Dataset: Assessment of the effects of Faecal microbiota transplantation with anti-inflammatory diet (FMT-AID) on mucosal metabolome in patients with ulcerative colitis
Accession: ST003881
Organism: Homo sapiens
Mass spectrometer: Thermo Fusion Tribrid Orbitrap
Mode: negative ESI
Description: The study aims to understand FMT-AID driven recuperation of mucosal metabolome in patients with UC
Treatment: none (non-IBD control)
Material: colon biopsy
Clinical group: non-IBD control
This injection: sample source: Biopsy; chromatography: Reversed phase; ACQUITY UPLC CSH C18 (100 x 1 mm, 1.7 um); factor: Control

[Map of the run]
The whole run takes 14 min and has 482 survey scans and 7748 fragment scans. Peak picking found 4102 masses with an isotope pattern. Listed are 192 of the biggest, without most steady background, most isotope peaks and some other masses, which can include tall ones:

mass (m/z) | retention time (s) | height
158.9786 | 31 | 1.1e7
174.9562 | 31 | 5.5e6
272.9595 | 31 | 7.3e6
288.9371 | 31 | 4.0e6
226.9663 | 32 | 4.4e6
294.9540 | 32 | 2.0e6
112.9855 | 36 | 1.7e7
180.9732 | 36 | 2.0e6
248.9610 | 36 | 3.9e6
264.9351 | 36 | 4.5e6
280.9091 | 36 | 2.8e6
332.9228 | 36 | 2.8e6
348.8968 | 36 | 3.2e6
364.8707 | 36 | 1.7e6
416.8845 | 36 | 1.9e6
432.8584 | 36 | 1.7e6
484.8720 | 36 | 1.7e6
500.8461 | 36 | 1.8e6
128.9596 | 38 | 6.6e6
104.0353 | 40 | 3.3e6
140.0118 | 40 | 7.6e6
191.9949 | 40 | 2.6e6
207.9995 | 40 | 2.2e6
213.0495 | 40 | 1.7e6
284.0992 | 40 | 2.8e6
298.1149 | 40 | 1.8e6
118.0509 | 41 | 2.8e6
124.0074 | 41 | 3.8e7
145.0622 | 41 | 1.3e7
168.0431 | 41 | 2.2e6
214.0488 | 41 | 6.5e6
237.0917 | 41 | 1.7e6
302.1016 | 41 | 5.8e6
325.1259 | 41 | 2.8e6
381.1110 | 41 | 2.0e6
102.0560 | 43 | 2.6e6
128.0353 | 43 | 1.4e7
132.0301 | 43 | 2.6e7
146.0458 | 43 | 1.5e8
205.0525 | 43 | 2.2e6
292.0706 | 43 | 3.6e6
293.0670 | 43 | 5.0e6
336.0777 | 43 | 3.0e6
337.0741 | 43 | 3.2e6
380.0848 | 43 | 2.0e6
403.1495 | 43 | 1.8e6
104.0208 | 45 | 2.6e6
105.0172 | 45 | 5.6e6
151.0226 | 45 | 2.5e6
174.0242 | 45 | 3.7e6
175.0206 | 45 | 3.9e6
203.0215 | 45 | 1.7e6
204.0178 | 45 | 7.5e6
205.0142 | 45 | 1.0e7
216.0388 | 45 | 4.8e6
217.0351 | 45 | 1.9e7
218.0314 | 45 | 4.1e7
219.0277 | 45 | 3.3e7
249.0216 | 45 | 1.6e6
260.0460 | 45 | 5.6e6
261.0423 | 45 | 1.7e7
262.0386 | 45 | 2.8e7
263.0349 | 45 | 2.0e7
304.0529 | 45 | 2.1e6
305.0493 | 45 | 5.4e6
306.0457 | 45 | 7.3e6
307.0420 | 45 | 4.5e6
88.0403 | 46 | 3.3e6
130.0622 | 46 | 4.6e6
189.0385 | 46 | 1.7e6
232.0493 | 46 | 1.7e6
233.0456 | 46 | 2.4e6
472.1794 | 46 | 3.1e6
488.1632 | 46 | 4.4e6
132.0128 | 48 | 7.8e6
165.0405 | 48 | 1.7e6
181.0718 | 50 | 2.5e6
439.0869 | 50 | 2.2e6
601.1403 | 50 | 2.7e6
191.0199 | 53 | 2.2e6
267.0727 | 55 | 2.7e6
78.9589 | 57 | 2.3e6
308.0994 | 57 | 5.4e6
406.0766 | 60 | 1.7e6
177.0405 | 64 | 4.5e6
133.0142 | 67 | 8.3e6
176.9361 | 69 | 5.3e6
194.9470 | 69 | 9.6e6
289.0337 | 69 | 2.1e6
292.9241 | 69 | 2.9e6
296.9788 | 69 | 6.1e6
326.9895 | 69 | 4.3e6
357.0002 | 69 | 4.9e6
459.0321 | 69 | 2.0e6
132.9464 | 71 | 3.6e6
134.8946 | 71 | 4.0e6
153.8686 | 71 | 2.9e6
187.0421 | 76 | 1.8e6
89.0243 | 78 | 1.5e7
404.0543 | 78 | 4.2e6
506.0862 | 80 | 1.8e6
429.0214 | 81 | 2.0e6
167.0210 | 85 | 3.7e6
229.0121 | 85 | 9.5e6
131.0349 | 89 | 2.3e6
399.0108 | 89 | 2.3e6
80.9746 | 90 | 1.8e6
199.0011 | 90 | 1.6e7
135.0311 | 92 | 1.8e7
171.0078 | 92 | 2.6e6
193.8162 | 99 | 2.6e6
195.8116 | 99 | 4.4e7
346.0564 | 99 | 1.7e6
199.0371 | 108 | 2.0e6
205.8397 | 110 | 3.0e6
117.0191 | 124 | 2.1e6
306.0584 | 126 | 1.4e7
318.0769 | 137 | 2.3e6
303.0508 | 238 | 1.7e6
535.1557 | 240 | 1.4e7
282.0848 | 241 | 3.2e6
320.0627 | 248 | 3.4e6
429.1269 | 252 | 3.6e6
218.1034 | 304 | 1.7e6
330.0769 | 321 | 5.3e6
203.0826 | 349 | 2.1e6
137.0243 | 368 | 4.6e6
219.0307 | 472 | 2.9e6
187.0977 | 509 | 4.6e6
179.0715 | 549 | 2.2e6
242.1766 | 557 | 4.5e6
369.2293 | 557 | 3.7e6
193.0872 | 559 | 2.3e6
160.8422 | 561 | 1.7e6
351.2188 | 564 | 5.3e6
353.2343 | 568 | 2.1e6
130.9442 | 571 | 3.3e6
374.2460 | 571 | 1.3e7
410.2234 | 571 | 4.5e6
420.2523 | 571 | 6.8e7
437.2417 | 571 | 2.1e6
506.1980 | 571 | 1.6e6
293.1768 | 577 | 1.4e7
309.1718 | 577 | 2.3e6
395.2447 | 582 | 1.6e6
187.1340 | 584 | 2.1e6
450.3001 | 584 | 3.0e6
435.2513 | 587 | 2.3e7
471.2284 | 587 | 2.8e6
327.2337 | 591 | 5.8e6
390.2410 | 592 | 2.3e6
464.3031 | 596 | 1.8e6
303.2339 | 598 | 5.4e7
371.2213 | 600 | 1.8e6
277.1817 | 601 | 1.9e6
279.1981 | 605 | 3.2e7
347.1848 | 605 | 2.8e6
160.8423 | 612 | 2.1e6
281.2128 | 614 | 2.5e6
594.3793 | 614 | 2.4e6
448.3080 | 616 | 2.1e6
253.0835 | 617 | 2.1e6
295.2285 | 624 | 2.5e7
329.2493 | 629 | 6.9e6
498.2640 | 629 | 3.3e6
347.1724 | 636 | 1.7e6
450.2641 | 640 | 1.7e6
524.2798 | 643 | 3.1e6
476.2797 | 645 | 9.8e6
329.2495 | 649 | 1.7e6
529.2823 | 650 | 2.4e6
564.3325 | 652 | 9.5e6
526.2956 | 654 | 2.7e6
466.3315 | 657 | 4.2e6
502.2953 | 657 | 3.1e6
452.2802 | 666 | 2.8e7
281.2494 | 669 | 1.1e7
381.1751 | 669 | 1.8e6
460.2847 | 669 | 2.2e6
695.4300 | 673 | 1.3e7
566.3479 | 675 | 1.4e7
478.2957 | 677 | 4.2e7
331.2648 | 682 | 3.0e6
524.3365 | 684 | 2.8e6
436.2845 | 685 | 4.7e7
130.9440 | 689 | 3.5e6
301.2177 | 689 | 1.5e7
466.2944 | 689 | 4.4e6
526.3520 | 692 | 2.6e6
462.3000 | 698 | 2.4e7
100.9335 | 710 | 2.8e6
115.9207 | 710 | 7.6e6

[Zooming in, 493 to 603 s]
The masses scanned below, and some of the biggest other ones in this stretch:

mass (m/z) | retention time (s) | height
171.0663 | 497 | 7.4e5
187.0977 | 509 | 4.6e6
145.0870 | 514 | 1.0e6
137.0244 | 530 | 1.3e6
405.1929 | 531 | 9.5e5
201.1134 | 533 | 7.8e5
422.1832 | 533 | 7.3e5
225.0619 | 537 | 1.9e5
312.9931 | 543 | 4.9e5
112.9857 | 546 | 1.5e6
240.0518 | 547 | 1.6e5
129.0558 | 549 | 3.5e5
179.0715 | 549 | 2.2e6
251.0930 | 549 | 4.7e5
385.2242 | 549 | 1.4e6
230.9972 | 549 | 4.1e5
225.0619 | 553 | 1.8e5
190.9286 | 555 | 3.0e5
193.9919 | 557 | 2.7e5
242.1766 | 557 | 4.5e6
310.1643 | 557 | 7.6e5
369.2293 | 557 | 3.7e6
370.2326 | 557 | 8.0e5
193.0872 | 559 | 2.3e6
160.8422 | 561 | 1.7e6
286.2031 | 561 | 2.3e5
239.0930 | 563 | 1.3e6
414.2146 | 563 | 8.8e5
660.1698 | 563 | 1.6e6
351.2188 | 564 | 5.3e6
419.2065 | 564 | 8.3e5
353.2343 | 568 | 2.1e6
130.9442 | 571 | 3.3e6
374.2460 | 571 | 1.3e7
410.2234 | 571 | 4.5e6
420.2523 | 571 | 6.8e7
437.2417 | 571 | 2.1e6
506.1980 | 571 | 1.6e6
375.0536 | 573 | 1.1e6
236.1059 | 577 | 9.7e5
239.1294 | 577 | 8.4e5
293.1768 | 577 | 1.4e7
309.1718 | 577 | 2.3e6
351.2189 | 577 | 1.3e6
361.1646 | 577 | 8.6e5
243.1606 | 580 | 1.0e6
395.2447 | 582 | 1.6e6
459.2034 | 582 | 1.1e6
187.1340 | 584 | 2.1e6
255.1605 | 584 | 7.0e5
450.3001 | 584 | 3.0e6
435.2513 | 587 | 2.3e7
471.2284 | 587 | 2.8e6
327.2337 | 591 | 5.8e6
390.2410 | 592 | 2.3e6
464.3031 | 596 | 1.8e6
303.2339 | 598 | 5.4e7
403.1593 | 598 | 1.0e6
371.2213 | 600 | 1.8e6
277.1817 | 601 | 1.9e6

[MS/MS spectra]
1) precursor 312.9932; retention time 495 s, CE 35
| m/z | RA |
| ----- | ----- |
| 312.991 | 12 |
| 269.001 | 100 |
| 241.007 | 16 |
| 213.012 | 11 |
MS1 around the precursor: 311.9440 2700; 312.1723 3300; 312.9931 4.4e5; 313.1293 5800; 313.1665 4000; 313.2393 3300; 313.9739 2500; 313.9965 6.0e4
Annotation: Ion C14H5N2O5S-, likely [M-H]- of C14H6N2O5S; structure open.

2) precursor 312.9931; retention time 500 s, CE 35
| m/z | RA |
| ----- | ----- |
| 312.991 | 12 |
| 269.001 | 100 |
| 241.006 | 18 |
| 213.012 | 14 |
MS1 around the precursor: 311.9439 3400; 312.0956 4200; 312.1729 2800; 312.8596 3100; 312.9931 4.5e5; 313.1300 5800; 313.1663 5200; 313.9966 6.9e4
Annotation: Ion C14H5N2O5S-, likely [M-H]- of C14H6N2O5S; structure open.

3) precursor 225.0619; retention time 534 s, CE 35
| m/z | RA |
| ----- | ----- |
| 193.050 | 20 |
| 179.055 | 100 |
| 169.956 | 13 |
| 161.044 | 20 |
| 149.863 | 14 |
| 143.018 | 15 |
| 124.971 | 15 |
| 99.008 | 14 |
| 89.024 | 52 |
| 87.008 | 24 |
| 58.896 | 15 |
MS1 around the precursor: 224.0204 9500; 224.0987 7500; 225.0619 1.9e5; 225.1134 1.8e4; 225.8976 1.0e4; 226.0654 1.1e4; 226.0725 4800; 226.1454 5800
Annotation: Ion formula C7H13O8-; adduct and structure open. Likely class: Organooxygen compounds.
Peaks: m/z 179.055 C6H11O6- | m/z 161.044 C6H9O5- | m/z 99.008 C4H3O3- | m/z 89.024 C3H5O3- | m/z 87.008 C3H3O3-

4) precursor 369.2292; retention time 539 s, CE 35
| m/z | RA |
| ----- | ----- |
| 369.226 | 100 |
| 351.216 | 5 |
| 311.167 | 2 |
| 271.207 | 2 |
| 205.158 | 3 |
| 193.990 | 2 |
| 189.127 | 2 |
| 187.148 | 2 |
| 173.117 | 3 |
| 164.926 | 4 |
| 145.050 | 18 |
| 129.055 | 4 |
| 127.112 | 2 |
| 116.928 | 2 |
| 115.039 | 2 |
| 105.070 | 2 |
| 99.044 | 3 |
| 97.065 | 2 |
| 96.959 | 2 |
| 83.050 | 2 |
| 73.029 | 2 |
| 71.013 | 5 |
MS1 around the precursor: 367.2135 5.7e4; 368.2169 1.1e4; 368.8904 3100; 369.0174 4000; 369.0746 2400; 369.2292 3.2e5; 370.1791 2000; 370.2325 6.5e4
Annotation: Ion formula C20H33O6-; adduct and structure open. Likely class: Fatty Acyls.
Peaks: m/z 369.226 precursor | m/z 351.216 C20H31O5- | m/z 205.158 C14H21O- | m/z 189.127 C13H17O- | m/z 187.148 C14H19- | m/z 173.117 C9H17O3- | m/z 145.050 C6H9O4- | m/z 129.055 C6H9O3- | m/z 127.112 C8H15O- | m/z 115.039 C5H7O3- | m/z 105.070 C8H9- | m/z 99.044 C5H7O2- | m/z 97.065 C6H9O- | m/z 83.050 C5H7O- | m/z 73.029 C3H5O2- | m/z 71.013 C3H3O2-

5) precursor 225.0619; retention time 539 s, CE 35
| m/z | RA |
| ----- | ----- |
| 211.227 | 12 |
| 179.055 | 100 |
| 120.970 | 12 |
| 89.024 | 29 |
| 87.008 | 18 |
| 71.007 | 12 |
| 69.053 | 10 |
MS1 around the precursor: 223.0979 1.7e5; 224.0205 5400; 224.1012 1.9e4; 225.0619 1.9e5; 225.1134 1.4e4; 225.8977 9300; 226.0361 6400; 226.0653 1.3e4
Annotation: Ion formula C7H13O8-; adduct and structure open.
Peaks: m/z 179.055 C6H11O6- | m/z 89.024 C3H5O3- | m/z 87.008 C3H3O3-

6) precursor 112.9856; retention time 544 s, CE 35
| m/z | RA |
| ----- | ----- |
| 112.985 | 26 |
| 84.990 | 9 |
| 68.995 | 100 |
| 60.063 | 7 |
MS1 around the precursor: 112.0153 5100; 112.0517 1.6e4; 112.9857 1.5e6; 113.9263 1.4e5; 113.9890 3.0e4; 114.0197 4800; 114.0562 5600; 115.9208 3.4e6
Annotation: Ion C2F3O2-, likely [M-H]- of C2HF3O2; structure open. Likely class: Carboxylic acids and derivatives.
Peaks: m/z 112.985 precursor | m/z 84.990 CF3O- | m/z 68.995 CF3-
Candidates for C2HF3O2 [M-H]-, with the chance of each: Trifluoroacetic acid, O=C(O)C(F)(F)F 0.49 | 2,2-difluoro-2-hydroxyacetyl fluoride, O=C(F)C(O)(F)F 0.17 | difluoromethyl carbonofluoridate, O=C(F)OC(F)F 0.03 | none of these 0.31

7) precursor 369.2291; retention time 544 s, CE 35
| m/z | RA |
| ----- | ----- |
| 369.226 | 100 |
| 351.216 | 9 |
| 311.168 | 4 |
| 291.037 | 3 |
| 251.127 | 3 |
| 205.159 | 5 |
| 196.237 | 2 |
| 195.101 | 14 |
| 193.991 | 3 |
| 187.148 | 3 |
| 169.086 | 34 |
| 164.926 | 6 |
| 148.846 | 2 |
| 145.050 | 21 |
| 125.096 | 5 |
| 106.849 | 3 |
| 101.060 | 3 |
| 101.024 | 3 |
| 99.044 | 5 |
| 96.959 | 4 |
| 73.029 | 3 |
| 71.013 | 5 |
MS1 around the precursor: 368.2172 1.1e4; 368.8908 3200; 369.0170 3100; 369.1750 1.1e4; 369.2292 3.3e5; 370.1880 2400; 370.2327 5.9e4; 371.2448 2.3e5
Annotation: Ion C20H33O6-, likely [M-H]- of C20H34O6; structure open. Likely class: Fatty Acyls.
Peaks: m/z 369.226 precursor | m/z 351.216 C20H31O5- | m/z 251.127 C14H19O4- | m/z 205.159 C14H21O- | m/z 195.101 C11H15O3- | m/z 187.148 C14H19- | m/z 169.086 C9H13O3- | m/z 145.050 C6H9O4- | m/z 125.096 C8H13O- | m/z 101.060 C5H9O2- | m/z 101.024 C4H5O3- | m/z 99.044 C5H7O2- | m/z 73.029 C3H5O2- | m/z 71.013 C3H3O2-
Candidates for C20H34O6 [M-H]-, with the chance of each: CCCCCC=CCC(O)C=CC(O)C1CC(O)C(CCCC(=O)O)O1 0.06 | TXB2, CCCCCC(O)C=CC1OC(O)CC(O)C1CC=CCCCC(=O)O 0.03 | none of these 0.91

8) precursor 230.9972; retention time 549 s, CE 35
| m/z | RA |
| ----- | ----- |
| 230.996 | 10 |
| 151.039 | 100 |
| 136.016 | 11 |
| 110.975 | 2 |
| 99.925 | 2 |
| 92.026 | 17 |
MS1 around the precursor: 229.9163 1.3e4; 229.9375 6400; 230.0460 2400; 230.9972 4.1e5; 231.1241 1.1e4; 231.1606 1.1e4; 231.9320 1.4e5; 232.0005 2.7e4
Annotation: Ion C8H7O6S-, likely [M-H]- of C8H8O6S; structure open.
Peaks: m/z 230.996 precursor | m/z 151.039 C8H7O3- | m/z 136.016 C7H4O3-• | m/z 92.026 C6H4O-•
Candidates for C8H8O6S [M-H]-, with the chance of each: methyl-4-hydroxybenzoate O-sulfate, COC(=O)c1ccc(OS(=O)(=O)O)cc1 0.49 | Vanillin-4-sulfate, COc1cc(C=O)ccc1OS(=O)(=O)O 0.04 | COC(=O)c1cccc(OS(=O)(=O)O)c1 (in silico) 0.03 | none of these 0.44

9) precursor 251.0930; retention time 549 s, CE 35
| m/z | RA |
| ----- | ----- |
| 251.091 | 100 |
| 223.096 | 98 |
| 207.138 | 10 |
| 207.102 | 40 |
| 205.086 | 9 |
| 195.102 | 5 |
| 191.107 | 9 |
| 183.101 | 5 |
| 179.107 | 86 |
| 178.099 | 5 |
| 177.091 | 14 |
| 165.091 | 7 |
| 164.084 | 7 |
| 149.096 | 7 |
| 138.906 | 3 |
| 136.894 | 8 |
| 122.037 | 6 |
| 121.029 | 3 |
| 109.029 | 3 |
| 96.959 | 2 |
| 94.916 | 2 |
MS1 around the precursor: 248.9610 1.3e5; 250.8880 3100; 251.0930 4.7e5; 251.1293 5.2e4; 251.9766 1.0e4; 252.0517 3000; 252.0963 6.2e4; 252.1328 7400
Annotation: Ion formula C13H15O5-; adduct and structure open.
Peaks: m/z 251.091 precursor | m/z 223.096 C12H15O4- | m/z 207.102 C12H15O3- | m/z 205.086 C12H13O3- | m/z 195.102 C11H15O3- | m/z 179.107 C11H15O2- | m/z 177.091 C11H13O2- | m/z 165.091 C10H13O2- | m/z 149.096 C10H13O-

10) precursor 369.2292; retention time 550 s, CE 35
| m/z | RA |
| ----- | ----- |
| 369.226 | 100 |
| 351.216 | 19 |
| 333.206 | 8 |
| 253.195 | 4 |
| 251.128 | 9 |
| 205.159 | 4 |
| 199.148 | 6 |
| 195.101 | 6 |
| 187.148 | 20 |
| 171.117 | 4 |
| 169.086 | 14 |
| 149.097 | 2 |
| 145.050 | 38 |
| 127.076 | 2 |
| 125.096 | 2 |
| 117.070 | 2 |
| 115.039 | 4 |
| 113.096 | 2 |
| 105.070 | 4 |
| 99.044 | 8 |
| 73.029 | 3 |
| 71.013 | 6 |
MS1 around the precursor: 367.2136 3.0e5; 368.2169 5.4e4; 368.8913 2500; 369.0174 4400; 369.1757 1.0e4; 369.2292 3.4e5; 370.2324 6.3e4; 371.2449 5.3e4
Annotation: Ion formula C20H33O6-; adduct and structure open. Likely class: Fatty Acyls.
Peaks: m/z 369.226 precursor | m/z 351.216 C20H31O5- | m/z 333.206 C20H29O4- | m/z 253.195 C19H25- | m/z 251.128 C14H19O4- | m/z 205.159 C14H21O- | m/z 199.148 C15H19- | m/z 195.101 C11H15O3- | m/z 187.148 C14H19- | m/z 171.117 C13H15- | m/z 169.086 C9H13O3- | m/z 149.097 C10H13O- | m/z 145.050 C6H9O4- | m/z 127.076 C7H11O2- | m/z 125.096 C8H13O- | m/z 117.070 C9H9- | m/z 115.039 C5H7O3- | m/z 113.096 C7H13O- | m/z 105.070 C8H9- | m/z 99.044 C5H7O2- | m/z 73.029 C3H5O2- | m/z 71.013 C3H3O2-

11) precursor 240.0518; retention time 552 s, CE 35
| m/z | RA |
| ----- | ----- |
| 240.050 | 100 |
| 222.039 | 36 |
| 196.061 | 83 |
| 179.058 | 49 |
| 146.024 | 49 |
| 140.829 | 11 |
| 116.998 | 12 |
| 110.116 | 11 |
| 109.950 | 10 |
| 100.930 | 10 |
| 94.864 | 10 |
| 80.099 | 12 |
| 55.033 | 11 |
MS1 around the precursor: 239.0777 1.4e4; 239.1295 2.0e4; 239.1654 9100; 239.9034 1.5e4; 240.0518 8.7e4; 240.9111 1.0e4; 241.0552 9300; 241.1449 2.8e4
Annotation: Ion formula C10H10NO6-; adduct and structure open.
Peaks: m/z 240.050 precursor | m/z 222.039 C10H8NO5- | m/z 196.061 C9H10NO4- | m/z 179.058 C9H9NO3-•

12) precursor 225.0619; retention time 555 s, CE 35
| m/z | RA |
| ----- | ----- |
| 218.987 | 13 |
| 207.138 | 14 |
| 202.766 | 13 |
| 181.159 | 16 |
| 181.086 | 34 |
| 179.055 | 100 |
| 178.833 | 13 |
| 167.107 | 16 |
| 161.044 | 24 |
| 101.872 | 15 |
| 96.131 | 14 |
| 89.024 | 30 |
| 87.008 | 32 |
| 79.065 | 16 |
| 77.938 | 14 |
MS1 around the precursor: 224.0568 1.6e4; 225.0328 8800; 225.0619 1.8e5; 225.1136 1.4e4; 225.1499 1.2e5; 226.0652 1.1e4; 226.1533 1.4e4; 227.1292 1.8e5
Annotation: Ion formula C7H13O8-; adduct and structure open. Likely class: Organooxygen compounds.
Peaks: m/z 179.055 C6H11O6- | m/z 161.044 C6H9O5- | m/z 89.024 C3H5O3- | m/z 87.008 C3H3O3-

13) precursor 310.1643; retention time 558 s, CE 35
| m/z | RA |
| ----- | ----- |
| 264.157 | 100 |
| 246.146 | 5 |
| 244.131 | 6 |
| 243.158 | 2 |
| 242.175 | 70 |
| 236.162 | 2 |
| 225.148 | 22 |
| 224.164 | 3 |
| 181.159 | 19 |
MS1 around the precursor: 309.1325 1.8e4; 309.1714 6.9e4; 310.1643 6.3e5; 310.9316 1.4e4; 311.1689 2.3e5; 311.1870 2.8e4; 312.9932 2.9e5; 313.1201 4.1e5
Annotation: Ion formula C14H25NNaO5-; adduct and structure open. Likely class: Fatty Acyls. This ion alone may not settle the call.
Peaks: m/z 264.157 C13H23NNaO3- | m/z 246.146 C13H21NNaO2- | m/z 242.175 C13H24NO3- | m/z 225.148 C13H21O3- | m/z 181.159 C12H21O-

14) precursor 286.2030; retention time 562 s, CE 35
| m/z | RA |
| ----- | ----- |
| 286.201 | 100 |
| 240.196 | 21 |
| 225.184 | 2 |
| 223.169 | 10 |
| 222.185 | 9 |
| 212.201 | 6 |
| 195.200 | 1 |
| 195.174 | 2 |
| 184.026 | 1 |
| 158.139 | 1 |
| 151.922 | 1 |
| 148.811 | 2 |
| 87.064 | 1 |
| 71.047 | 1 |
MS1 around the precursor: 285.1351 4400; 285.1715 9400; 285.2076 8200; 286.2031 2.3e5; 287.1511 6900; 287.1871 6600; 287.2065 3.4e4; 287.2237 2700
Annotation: Ion formula C15H28NO4-; adduct and structure open.
Peaks: m/z 286.201 precursor | m/z 240.196 C14H26NO2- | m/z 225.184 C14H25O2- | m/z 223.169 C14H23O2- | m/z 222.185 C14H24NO- | m/z 212.201 C13H26NO- | m/z 195.174 C13H23O-

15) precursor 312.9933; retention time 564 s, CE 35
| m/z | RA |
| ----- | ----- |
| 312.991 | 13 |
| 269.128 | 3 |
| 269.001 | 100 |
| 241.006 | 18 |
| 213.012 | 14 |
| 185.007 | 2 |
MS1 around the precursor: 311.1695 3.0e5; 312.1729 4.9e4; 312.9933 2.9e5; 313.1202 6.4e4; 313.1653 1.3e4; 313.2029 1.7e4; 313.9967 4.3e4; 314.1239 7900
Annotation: Ion C14H5N2O5S-, likely [M-H]- of C14H6N2O5S; structure open.

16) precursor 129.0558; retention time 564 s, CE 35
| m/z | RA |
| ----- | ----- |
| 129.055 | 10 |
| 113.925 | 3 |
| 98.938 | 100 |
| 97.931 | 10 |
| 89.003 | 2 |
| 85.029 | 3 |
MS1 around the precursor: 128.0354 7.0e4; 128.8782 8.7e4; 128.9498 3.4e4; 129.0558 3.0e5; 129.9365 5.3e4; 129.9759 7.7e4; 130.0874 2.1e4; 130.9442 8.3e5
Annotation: Ion formula probably C6H9O3-. This scan alone may not settle the call. Much of the strong signal is not assigned to this ion.

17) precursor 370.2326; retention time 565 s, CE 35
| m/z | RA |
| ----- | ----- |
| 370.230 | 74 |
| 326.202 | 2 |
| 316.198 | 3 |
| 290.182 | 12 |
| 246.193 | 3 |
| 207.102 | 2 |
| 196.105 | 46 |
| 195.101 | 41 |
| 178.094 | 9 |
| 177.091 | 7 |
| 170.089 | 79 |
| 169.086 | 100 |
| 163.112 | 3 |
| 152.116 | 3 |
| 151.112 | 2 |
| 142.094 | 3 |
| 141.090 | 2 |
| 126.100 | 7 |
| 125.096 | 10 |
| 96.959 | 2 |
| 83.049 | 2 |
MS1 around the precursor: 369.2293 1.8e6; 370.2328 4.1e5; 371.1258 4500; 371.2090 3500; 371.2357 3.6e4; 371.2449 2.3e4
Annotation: Tentatively TXB2, CCCCCC(O)C=CC1OC(O)CC(O)C1CC=CCCCC(=O)O (C20H34O6, [M-H]-). The selected precursor is its M+1 isotope peak.

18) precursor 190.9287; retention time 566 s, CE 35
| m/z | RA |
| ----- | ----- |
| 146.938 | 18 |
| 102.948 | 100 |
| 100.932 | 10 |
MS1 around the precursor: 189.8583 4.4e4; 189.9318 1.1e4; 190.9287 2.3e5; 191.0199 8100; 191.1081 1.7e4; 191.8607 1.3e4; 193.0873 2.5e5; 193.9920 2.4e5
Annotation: Likely inorganic or metal-containing ion.

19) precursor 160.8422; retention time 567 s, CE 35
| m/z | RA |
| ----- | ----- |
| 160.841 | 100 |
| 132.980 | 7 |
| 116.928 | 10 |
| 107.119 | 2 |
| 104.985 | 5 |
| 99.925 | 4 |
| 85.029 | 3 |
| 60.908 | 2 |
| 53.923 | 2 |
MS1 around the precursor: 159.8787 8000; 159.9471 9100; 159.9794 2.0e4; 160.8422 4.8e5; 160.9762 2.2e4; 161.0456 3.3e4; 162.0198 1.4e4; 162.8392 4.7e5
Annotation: Likely inorganic or metal-containing ion.

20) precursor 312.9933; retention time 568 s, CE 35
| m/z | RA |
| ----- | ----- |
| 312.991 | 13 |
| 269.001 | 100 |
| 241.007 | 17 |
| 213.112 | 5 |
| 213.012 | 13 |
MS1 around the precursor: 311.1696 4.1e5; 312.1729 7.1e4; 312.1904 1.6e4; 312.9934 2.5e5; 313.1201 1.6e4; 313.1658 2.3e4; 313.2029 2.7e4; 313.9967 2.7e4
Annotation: Ion C14H5N2O5S-, likely [M-H]- of C14H6N2O5S; structure open.

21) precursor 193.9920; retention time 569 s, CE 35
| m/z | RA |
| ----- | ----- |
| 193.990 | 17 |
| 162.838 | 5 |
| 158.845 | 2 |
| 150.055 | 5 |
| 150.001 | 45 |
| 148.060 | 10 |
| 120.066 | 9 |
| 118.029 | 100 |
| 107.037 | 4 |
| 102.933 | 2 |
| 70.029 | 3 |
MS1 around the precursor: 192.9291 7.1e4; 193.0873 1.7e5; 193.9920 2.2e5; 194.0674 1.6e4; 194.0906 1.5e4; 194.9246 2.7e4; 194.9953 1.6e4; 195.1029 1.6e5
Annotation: Ion formula probably C8H4NO3S-.
Peaks: m/z 193.990 precursor | m/z 150.001 C7H4NOS- | m/z 118.029 C7H4NO-

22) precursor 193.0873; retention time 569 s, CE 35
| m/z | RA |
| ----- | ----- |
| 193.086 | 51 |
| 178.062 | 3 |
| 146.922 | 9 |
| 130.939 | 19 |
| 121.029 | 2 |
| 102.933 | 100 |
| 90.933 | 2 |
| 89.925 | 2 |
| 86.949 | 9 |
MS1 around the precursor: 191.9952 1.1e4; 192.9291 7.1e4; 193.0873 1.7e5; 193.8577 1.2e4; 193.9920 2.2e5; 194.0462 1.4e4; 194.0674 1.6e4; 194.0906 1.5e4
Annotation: Ion formula probably C11H13O3-. Much of the strong signal is not assigned to this ion.

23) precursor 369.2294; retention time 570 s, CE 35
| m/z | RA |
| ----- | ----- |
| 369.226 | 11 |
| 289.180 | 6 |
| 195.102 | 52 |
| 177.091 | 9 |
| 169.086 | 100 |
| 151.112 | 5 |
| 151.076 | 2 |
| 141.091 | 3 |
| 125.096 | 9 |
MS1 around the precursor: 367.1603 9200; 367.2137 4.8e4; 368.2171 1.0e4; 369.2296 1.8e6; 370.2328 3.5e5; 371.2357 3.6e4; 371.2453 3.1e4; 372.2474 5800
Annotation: C20H34O6, seen as [M-H]-. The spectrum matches TXB2, CCCCCC(O)C=CC1OC(O)CC(O)C1CC=CCCCC(=O)O (MSI level 2). Compound class: Fatty Acyls.
Peaks: m/z 369.226 precursor | m/z 289.180 C18H25O3- | m/z 195.102 C11H15O3- | m/z 177.091 C11H13O2- | m/z 169.086 C9H13O3- | m/z 151.112 C10H15O- | m/z 151.076 C9H11O2- | m/z 141.091 C8H13O2- | m/z 125.096 C8H13O- (*C=CC(O)CCCCC)

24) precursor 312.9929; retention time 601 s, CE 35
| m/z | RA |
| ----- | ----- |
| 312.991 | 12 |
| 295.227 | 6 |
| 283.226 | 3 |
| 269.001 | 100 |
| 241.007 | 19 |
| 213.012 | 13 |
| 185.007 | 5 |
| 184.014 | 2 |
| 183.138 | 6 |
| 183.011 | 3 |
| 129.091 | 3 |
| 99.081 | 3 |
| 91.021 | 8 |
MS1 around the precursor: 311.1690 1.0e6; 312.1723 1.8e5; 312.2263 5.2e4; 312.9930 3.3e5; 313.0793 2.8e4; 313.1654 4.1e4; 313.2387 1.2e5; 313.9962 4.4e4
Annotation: Ion formula probably C14H5N2O5S-.

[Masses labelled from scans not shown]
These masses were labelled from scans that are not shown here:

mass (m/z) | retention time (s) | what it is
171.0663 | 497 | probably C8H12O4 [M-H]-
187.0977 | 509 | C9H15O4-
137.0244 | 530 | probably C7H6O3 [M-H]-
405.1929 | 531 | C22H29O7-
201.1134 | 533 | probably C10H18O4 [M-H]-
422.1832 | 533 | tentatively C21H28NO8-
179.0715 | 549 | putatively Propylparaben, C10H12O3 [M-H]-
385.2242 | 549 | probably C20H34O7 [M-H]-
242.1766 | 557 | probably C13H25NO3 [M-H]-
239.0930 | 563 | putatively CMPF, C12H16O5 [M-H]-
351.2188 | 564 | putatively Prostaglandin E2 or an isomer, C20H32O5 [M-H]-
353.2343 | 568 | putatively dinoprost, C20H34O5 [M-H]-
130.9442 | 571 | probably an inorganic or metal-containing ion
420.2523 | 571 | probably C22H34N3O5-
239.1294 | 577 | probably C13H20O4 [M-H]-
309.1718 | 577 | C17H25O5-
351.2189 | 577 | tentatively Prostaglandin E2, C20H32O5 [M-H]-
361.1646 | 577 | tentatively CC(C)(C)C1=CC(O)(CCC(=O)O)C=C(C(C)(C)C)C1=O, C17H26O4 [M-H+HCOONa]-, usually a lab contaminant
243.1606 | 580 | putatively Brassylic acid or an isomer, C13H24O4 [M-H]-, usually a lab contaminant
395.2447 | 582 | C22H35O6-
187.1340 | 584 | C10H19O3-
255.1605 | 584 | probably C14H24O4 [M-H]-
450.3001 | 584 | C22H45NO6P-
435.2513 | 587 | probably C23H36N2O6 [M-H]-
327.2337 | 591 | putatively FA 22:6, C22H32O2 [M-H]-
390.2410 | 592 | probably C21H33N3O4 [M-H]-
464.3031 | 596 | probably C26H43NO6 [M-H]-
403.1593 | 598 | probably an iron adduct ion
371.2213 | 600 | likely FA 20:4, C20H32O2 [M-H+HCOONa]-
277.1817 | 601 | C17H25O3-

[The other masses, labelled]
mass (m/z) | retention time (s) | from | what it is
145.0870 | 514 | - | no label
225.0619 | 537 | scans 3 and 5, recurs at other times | C7H13O8- (perhaps background, or a peak's tail)
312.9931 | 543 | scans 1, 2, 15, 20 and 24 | probably C14H6N2O5S [M-H]-
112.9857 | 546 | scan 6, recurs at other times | probably C2HF3O2 [M-H]- (perhaps background, or a peak's tail)
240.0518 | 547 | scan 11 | C10H10NO6-
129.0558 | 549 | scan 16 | tentatively C6H9O3- (the spectrum may be mixed)
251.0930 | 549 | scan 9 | C13H15O5-
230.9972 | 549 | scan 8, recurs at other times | probably C8H8O6S [M-H]- (perhaps background, or a peak's tail)
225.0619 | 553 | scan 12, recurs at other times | C7H13O8- (perhaps background, or a peak's tail)
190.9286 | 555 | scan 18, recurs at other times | probably an inorganic or metal-containing ion (perhaps background, or a peak's tail)
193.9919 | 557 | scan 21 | tentatively C8H4NO3S-
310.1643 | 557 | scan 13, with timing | probably [M-H+HCOONa]- of the molecule that gives 242.1766 (C13H25NO3)
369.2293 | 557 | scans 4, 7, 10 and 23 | putatively TXB2, C20H34O6 [M-H]-
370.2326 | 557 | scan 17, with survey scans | probably an isotope peak of 369.2293
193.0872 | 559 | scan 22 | tentatively C11H13O3- (the spectrum may be mixed)
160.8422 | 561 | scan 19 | probably an inorganic or metal-containing ion
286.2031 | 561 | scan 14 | C15H28NO4-
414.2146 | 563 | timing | probably [M+NO3]- of the molecule that gives 351.2188 (putatively Prostaglandin E2 or an isomer)
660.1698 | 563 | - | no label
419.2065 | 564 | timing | probably [M-H+HCOONa]- of the molecule that gives 351.2188 (putatively Prostaglandin E2 or an isomer)
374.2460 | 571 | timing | probably [M-H]- of the molecule that gives 420.2523 (C21H33N3O3)
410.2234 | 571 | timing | probably [M+Cl]- of the molecule that gives 420.2523 (C21H33N3O3)
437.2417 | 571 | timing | probably [M+NO3]- of the molecule that gives 420.2523 (C21H33N3O3)
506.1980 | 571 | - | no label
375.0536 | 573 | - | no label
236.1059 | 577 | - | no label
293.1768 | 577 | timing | probably [M-H]- of the molecule that gives 361.1646 (tentatively CC(C)(C)C1=CC(O)(CCC(=O)O)C=C(C(C)(C)C)C1=O), usually a lab contaminant
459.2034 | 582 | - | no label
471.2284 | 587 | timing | probably [M+Cl]- of the molecule that gives 435.2513 (C23H36N2O6)
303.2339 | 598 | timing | probably [M-H]- of the molecule that gives 371.2213 (likely FA 20:4)

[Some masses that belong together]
- At 557 s, 2 masses probably come from one molecule, C13H25NO3: 242.1766 [M-H]- and 310.1643 [M-H+HCOONa]-.
- At 564 s, 3 masses probably come from one molecule, putatively Prostaglandin E2 or an isomer (C20H32O5): 351.2188 [M-H]-, 414.2146 [M+NO3]- and 419.2065 [M-H+HCOONa]-.
- At 571 s, 4 masses probably come from one molecule, C21H33N3O3: 420.2523 [M+HCOO]-, 374.2460 [M-H]-, 410.2234 [M+Cl]- and 437.2417 [M+NO3]-.
- At 577 s, 2 masses probably come from one molecule, tentatively CC(C)(C)C1=CC(O)(CCC(=O)O)C=C(C(C)(C)C)C1=O (C17H26O4), usually a lab contaminant: 361.1646 [M-H+HCOONa]- and 293.1768 [M-H]-.
- At 587 s, 2 masses probably come from one molecule, C23H36N2O6: 435.2513 [M-H]- and 471.2284 [M+Cl]-.
- At 600 s, 2 masses probably come from one molecule, likely FA 20:4 (C20H32O2): 371.2213 [M-H+HCOONa]- and 303.2339 [M-H]-.